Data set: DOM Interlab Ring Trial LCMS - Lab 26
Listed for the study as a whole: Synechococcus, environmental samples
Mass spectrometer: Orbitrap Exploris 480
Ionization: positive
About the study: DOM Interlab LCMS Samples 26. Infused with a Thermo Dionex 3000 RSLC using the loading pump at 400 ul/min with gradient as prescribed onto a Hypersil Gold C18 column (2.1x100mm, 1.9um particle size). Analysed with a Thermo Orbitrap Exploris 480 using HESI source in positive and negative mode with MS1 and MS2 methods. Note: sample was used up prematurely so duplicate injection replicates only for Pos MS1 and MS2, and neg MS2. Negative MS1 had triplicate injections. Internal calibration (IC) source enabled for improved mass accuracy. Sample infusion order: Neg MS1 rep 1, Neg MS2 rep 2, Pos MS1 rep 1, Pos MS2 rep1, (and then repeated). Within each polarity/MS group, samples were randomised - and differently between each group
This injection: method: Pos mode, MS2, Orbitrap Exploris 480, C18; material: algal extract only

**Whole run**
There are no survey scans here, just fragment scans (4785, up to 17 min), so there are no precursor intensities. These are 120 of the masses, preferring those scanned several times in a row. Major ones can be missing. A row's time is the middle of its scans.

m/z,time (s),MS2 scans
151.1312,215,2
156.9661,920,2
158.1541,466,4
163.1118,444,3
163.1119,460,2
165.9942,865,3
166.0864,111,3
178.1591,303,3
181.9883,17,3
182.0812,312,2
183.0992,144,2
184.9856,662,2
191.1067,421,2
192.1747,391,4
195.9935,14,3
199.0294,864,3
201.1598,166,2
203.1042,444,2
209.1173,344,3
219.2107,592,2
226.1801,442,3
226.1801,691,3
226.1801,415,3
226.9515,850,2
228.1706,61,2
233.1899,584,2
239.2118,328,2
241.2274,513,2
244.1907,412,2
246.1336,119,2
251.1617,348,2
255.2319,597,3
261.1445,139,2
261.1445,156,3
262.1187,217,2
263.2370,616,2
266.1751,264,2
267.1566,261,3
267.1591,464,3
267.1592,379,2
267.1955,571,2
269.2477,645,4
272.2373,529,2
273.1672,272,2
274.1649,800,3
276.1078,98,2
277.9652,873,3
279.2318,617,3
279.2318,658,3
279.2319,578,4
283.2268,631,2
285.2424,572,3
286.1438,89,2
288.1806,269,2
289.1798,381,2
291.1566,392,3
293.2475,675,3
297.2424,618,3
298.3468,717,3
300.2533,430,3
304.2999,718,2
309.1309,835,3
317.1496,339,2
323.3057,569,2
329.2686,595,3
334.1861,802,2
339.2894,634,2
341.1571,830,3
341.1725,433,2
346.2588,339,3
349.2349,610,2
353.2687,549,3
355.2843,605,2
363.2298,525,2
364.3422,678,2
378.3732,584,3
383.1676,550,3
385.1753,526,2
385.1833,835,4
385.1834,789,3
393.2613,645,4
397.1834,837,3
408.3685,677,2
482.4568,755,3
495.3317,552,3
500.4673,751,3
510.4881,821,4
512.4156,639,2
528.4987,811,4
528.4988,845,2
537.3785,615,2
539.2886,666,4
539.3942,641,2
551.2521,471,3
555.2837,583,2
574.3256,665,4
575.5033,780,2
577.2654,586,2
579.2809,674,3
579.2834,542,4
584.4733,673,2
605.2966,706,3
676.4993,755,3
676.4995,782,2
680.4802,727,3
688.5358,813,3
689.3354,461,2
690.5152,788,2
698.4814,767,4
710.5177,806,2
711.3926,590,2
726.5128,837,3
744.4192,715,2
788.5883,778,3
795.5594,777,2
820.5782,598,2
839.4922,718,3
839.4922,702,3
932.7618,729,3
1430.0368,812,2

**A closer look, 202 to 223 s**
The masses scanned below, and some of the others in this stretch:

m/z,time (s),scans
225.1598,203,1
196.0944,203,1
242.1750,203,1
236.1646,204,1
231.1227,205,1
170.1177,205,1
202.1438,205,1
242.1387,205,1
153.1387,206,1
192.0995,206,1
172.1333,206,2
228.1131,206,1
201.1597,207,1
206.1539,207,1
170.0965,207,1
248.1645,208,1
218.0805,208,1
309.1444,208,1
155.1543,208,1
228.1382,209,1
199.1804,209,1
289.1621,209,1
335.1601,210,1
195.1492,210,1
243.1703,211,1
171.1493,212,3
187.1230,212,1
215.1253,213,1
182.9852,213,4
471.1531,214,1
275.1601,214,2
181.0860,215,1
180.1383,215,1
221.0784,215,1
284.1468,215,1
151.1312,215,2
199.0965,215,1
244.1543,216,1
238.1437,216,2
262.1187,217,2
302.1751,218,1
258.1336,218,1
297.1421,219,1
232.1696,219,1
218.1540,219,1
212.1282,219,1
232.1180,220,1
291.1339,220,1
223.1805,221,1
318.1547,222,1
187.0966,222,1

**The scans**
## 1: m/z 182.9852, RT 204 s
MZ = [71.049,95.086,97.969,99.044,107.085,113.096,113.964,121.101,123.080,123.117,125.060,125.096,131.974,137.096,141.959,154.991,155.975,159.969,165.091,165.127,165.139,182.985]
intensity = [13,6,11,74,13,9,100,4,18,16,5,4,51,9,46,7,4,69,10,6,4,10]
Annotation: Likely inorganic or metal-containing ion. A better scan would help confirm this. Confidence 0.78.

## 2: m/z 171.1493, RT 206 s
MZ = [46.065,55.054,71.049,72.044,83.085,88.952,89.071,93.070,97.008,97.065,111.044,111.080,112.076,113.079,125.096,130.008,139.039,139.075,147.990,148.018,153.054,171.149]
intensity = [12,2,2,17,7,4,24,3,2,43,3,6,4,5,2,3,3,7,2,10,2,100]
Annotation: Likely formula C9H18N2O ([M+H]+, ion C9H19N2O+). Confidence 0.95.
Fragment ions: 46.065: C2H8N+; 55.054: C4H7+; 71.049: C4H7O+; 72.044: C3H6NO+; 83.085: C6H11+; 89.071: C3H9N2O+; 93.070: C7H9+; 97.065: C6H9O+; 111.080: C7H11O+; 112.076: C6H10NO+; 125.096: C8H13O+; 171.149: C9H19N2O+ (precursor)

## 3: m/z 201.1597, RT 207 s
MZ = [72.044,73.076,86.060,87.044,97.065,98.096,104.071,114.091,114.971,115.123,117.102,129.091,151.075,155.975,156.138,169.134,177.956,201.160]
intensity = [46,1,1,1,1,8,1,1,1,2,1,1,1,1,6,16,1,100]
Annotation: Likely formula C10H20N2O2 ([M+H]+, ion C10H21N2O2+). Confidence 0.77.
Fragment ions: 72.044: C3H6NO+; 98.096: C6H12N+; 156.138: C9H18NO+; 169.134: C9H17N2O+; 201.160: C10H21N2O2+ (precursor)

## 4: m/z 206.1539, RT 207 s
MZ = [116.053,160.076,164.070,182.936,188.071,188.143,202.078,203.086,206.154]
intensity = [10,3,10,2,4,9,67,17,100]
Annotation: Best ion formula, uncertain: C13H20NO+.

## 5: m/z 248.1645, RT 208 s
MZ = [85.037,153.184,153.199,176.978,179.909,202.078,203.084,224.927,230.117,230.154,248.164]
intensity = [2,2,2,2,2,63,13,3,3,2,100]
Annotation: Best ion formula, uncertain: C15H22NO2+. A better scan would help confirm this.

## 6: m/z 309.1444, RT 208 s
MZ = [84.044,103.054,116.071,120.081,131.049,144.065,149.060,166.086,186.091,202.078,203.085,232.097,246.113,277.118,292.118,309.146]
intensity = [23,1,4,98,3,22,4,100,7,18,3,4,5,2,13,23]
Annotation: Likely formula C15H20N2O5 ([M+H]+, ion C15H21N2O5+). Confidence 0.99.
Candidates for C15H20N2O5 [M+H]+, with the chance of each: COC(=O)C(N)CCC(=O)NC(Cc1ccccc1)C(=O)O (in silico), p=0.16; not listed, p=0.84
Fragment ions: 84.044: C4H6NO+; 116.071: C5H10NO2+; 120.081: C8H10N+; 144.065: C6H10NO3+; 149.060: C9H9O2+; 166.086: C9H12NO2+; 186.091: C12H12NO+; 246.113: C14H16NO3+; 292.118: C15H18NO5+; 309.146: C15H21N2O5+ (precursor)

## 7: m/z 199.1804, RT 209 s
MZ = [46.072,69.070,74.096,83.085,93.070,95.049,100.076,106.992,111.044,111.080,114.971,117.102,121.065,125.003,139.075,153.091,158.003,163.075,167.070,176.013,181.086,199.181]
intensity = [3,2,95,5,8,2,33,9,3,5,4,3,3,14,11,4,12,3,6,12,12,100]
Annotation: Likely formula C11H22N2O ([M+H]+, ion C11H23N2O+). Confidence 0.96.
Candidates for C11H22N2O [M+H]+, with the chance of each: 3-cyclohexyl-1,1-diethylurea, CCN(CC)C(=O)NC1CCCCC1, p=0.46; not listed, p=0.54
Fragment ions: 74.096: C4H12N+; 83.085: C6H11+; 93.070: C7H9+; 100.076: C5H10NO+; 111.080: C7H11O+; 199.181: C11H23N2O+ (precursor)

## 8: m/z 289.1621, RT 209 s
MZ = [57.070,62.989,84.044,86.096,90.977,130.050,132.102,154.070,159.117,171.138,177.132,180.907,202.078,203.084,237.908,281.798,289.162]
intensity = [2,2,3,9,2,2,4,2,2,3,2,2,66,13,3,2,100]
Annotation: Low-mass fragments fit 132.102 C6H14NO2+, 86.096 C5H12N+.

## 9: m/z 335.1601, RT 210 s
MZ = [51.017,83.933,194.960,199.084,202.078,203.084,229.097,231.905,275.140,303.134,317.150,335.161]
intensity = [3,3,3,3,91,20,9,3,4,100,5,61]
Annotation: Best ion formula, uncertain: C17H23N2O5+. Another ion of the same compound would help confirm this. Confidence 0.85.
Fragment ions: 229.097: C13H13N2O2+; 303.134: C16H19N2O4+; 317.150: C17H21N2O4+; 335.161: C17H23N2O5+ (precursor)

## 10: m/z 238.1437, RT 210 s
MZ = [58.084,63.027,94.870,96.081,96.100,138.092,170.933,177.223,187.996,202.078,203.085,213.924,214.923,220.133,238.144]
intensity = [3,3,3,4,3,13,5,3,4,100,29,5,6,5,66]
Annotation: The ion is C13H20NO3+. A better scan would help confirm this. Much of the strong signal is not assigned to this ion.

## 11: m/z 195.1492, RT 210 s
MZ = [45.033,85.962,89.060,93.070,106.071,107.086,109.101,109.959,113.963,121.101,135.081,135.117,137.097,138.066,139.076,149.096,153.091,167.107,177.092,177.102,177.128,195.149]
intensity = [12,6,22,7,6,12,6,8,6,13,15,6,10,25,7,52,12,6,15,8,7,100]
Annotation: Best ion formula, uncertain: C11H19N2O+.

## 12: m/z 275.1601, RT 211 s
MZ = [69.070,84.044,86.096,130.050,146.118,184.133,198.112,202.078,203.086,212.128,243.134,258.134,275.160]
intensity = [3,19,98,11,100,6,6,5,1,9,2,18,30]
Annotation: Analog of gamma-Glutamylleucine (CC(C)CC(N=C(O)CCC(N)C(=O)O)C(=O)O); mass difference +14.0157, +CH2. (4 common, 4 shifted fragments) So [M+H]+ of C12H22N2O5. Reads as one more CH2 (methylated form or homolog).
Fragment ions: 84.044: C4H6NO+; 86.096: C5H12N+; 130.050: C5H8NO3+; 146.118: C7H16NO2+; 184.133: C10H18NO2+; 198.112: C10H16NO3+; 212.128: C11H18NO3+; 243.134: C11H19N2O4+; 258.134: C12H20NO5+; 275.160: C12H23N2O5+ (precursor)

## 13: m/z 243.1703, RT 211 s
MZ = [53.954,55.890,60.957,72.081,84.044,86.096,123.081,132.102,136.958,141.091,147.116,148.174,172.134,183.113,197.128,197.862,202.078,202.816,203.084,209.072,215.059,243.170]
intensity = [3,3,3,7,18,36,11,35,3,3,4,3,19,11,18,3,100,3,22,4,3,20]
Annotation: Likely formula C12H22N2O3 ([M+H]+, ion C12H23N2O3+). Confidence 0.91. Likely class: Carboxylic acids and derivatives. A better scan would help confirm this.
Fragment ions: 72.081: C4H10N+; 84.044: C4H6NO+; 86.096: C5H12N+; 123.081: C8H11O+; 132.102: C6H14NO2+; 147.116: C11H15+; 172.134: C9H18NO2+; 183.113: C9H15N2O2+; 197.128: C10H17N2O2+; 243.170: C12H23N2O3+ (precursor)

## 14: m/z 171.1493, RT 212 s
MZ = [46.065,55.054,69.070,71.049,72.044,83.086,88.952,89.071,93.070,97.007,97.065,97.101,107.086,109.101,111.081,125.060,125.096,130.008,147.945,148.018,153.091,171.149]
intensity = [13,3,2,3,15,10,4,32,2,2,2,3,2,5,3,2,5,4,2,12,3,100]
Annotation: Likely formula C9H18N2O ([M+H]+, ion C9H19N2O+). Confidence 0.97.
Candidates for C9H18N2O [M+H]+, with the chance of each: 3-Cyclohexyl-1,1-dimethylurea, CN(C)C(=O)NC1CCCCC1, p=0.44; not listed, p=0.56
Fragment ions: 46.065: C2H8N+; 55.054: C4H7+; 69.070: C5H9+; 71.049: C4H7O+; 72.044: C3H6NO+; 83.086: C6H11+; 89.071: C3H9N2O+; 93.070: C7H9+; 97.065: C6H9O+; 97.101: C7H13+; 107.086: C8H11+; 109.101: C8H13+; 111.081: C7H11O+; 125.096: C8H13O+; 171.149: C9H19N2O+ (precursor)

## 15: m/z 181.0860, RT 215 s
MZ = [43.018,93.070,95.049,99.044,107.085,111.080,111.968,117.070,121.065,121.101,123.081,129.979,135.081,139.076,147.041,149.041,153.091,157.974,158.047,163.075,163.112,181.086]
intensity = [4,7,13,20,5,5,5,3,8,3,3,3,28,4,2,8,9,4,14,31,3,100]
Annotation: The ion is C10H13O3+. Confidence 1.00.
Fragment ions: 43.018: C2H3O+; 93.070: C7H9+; 95.049: C6H7O+; 99.044: C5H7O2+; 107.085: C8H11+; 111.080: C7H11O+; 117.070: C9H9+; 121.065: C8H9O+; 123.081: C8H11O+; 135.081: C9H11O+; 139.076: C8H11O2+; 153.091: C9H13O2+; 163.075: C10H11O2+; 181.086: C10H13O3+ (precursor)

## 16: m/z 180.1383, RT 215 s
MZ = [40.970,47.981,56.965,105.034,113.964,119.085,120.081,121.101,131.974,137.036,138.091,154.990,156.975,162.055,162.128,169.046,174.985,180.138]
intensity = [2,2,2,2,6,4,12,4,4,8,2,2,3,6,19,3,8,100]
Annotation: The ion is C11H18NO+.

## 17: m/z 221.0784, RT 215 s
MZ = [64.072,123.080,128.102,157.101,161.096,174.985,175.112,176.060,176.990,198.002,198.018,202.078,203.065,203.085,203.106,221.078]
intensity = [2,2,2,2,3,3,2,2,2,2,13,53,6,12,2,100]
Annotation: Best ion formula, uncertain: C10H14NaO4+. Another ion of the same compound would help confirm this.

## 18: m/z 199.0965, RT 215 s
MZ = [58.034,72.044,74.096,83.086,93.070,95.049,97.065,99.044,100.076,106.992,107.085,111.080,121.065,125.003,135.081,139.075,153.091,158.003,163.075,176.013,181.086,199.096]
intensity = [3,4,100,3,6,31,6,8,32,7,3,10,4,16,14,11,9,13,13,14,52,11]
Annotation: Likely formula C10H14O4 ([M+H]+, ion C10H15O4+).

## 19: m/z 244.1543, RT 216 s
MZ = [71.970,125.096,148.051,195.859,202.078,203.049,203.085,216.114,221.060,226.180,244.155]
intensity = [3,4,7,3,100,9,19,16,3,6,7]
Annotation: Best ion formula, uncertain: C12H22NO4+. Another ion of the same compound would help confirm this. Much of the strong signal is not assigned to this ion.

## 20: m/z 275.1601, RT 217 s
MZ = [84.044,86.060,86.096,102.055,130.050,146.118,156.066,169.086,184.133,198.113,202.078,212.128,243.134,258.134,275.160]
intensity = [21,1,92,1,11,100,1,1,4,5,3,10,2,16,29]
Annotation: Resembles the [M+H]+ spectrum of gamma-Glutamylleucine (CC(C)CC(N=C(O)CCC(N)C(=O)O)C(=O)O, m/z 261.1445); the precursor differs by +CH2. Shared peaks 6, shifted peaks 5. So [M+H]+ of C12H22N2O5. Most simply one more CH2 (methylated form or homolog), position undetermined.
Fragment ions: 84.044: C4H6NO+; 86.060: C4H8NO+; 86.096: C5H12N+; 102.055: C4H8NO2+; 130.050: C5H8NO3+; 146.118: C7H16NO2+; 156.066: C7H10NO3+; 169.086: C9H13O3+; 184.133: C10H18NO2+; 198.113: C10H16NO3+; 212.128: C11H18NO3+; 243.134: C11H19N2O4+; 258.134: C12H20NO5+; 275.160: C12H23N2O5+ (precursor)

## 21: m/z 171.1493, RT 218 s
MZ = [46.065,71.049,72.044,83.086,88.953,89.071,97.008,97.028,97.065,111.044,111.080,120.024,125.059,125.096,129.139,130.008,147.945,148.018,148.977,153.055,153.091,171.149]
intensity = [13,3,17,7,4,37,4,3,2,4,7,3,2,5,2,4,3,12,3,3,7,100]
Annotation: Likely formula C9H18N2O ([M+H]+, ion C9H19N2O+). Confidence 0.97.
Candidates for C9H18N2O [M+H]+, with the chance of each: 3-Cyclohexyl-1,1-dimethylurea, CN(C)C(=O)NC1CCCCC1, p=0.44; not listed, p=0.56
Fragment ions: 46.065: C2H8N+; 71.049: C4H7O+; 72.044: C3H6NO+; 83.086: C6H11+; 89.071: C3H9N2O+; 97.065: C6H9O+; 111.080: C7H11O+; 125.096: C8H13O+; 129.139: C7H17N2+; 171.149: C9H19N2O+ (precursor)

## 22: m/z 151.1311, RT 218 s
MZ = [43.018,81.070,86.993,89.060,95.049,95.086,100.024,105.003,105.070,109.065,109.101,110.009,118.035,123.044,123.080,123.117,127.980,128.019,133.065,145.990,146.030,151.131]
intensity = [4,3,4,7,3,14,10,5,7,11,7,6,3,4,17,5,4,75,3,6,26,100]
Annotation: No confident match or formula.

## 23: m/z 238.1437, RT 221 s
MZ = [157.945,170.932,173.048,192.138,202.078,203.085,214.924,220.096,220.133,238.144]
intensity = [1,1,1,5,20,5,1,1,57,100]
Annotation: The ion is C13H20NO3+. Confidence 0.96.
Fragment ions: 192.138: C12H18NO+; 220.133: C13H18NO2+; 238.144: C13H20NO3+ (precursor)

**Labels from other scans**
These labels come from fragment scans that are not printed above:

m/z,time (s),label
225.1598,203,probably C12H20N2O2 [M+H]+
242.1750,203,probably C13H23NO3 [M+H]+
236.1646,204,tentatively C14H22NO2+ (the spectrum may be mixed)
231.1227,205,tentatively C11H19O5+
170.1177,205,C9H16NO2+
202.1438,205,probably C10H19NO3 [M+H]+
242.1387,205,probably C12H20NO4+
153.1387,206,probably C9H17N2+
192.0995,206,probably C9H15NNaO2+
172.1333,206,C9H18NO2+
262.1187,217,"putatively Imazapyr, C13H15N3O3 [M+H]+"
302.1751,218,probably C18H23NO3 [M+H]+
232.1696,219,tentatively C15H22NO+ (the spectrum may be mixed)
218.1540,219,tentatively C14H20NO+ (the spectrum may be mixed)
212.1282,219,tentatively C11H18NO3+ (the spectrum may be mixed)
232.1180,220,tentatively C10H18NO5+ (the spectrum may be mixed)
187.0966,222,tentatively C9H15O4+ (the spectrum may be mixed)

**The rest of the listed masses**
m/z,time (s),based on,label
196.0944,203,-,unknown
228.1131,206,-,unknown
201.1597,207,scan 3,probably C10H20N2O2 [M+H]+
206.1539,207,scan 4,tentatively C13H20NO+
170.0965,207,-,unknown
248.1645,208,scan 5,tentatively C15H22NO2+
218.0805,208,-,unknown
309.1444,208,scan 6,probably C15H20N2O5 [M+H]+
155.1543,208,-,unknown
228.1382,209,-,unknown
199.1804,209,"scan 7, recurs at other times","probably C11H22N2O [M+H]+ (perhaps background, or a peak's tail)"
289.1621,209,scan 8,unknown
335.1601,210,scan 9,tentatively C17H23N2O5+
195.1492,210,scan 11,tentatively C11H19N2O+
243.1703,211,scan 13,probably C12H22N2O3 [M+H]+
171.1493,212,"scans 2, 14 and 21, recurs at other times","probably C9H18N2O [M+H]+ (perhaps background, or a peak's tail)"
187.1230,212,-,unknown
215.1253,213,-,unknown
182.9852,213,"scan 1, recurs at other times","probably an inorganic or metal-containing ion (perhaps background, or a peak's tail)"
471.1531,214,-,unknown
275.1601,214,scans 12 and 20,probably C12H22N2O5 [M+H]+
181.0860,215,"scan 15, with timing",probably [M+H-H2O]+ of the molecule that gives 199.0965 (C10H14O4)
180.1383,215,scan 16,probably C11H18NO+
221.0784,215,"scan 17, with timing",probably [M+Na]+ of the molecule that gives 199.0965 (C10H14O4)
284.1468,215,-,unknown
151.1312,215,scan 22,unknown
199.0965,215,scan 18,probably C10H14O4 [M+H]+
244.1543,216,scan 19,tentatively C12H22NO4+ (the spectrum may be mixed)
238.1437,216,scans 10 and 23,probably C13H20NO3+ (the spectrum may be mixed)
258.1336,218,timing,probably [M+H-NH3]+ of the molecule that gives 275.1601 (C12H22N2O5)
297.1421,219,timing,probably [M+Na]+ of the molecule that gives 275.1601 (C12H22N2O5)
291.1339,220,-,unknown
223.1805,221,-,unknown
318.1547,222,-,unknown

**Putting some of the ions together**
- At 214 s, 3 masses probably come from one molecule, C12H22N2O5: 275.1601 [M+H]+, 297.1421 [M+Na]+ and 258.1336 [M+H-NH3]+.
- At 215 s, 3 masses probably come from one molecule, C10H14O4: 199.0965 [M+H]+, 221.0784 [M+Na]+ and 181.0860 [M+H-H2O]+.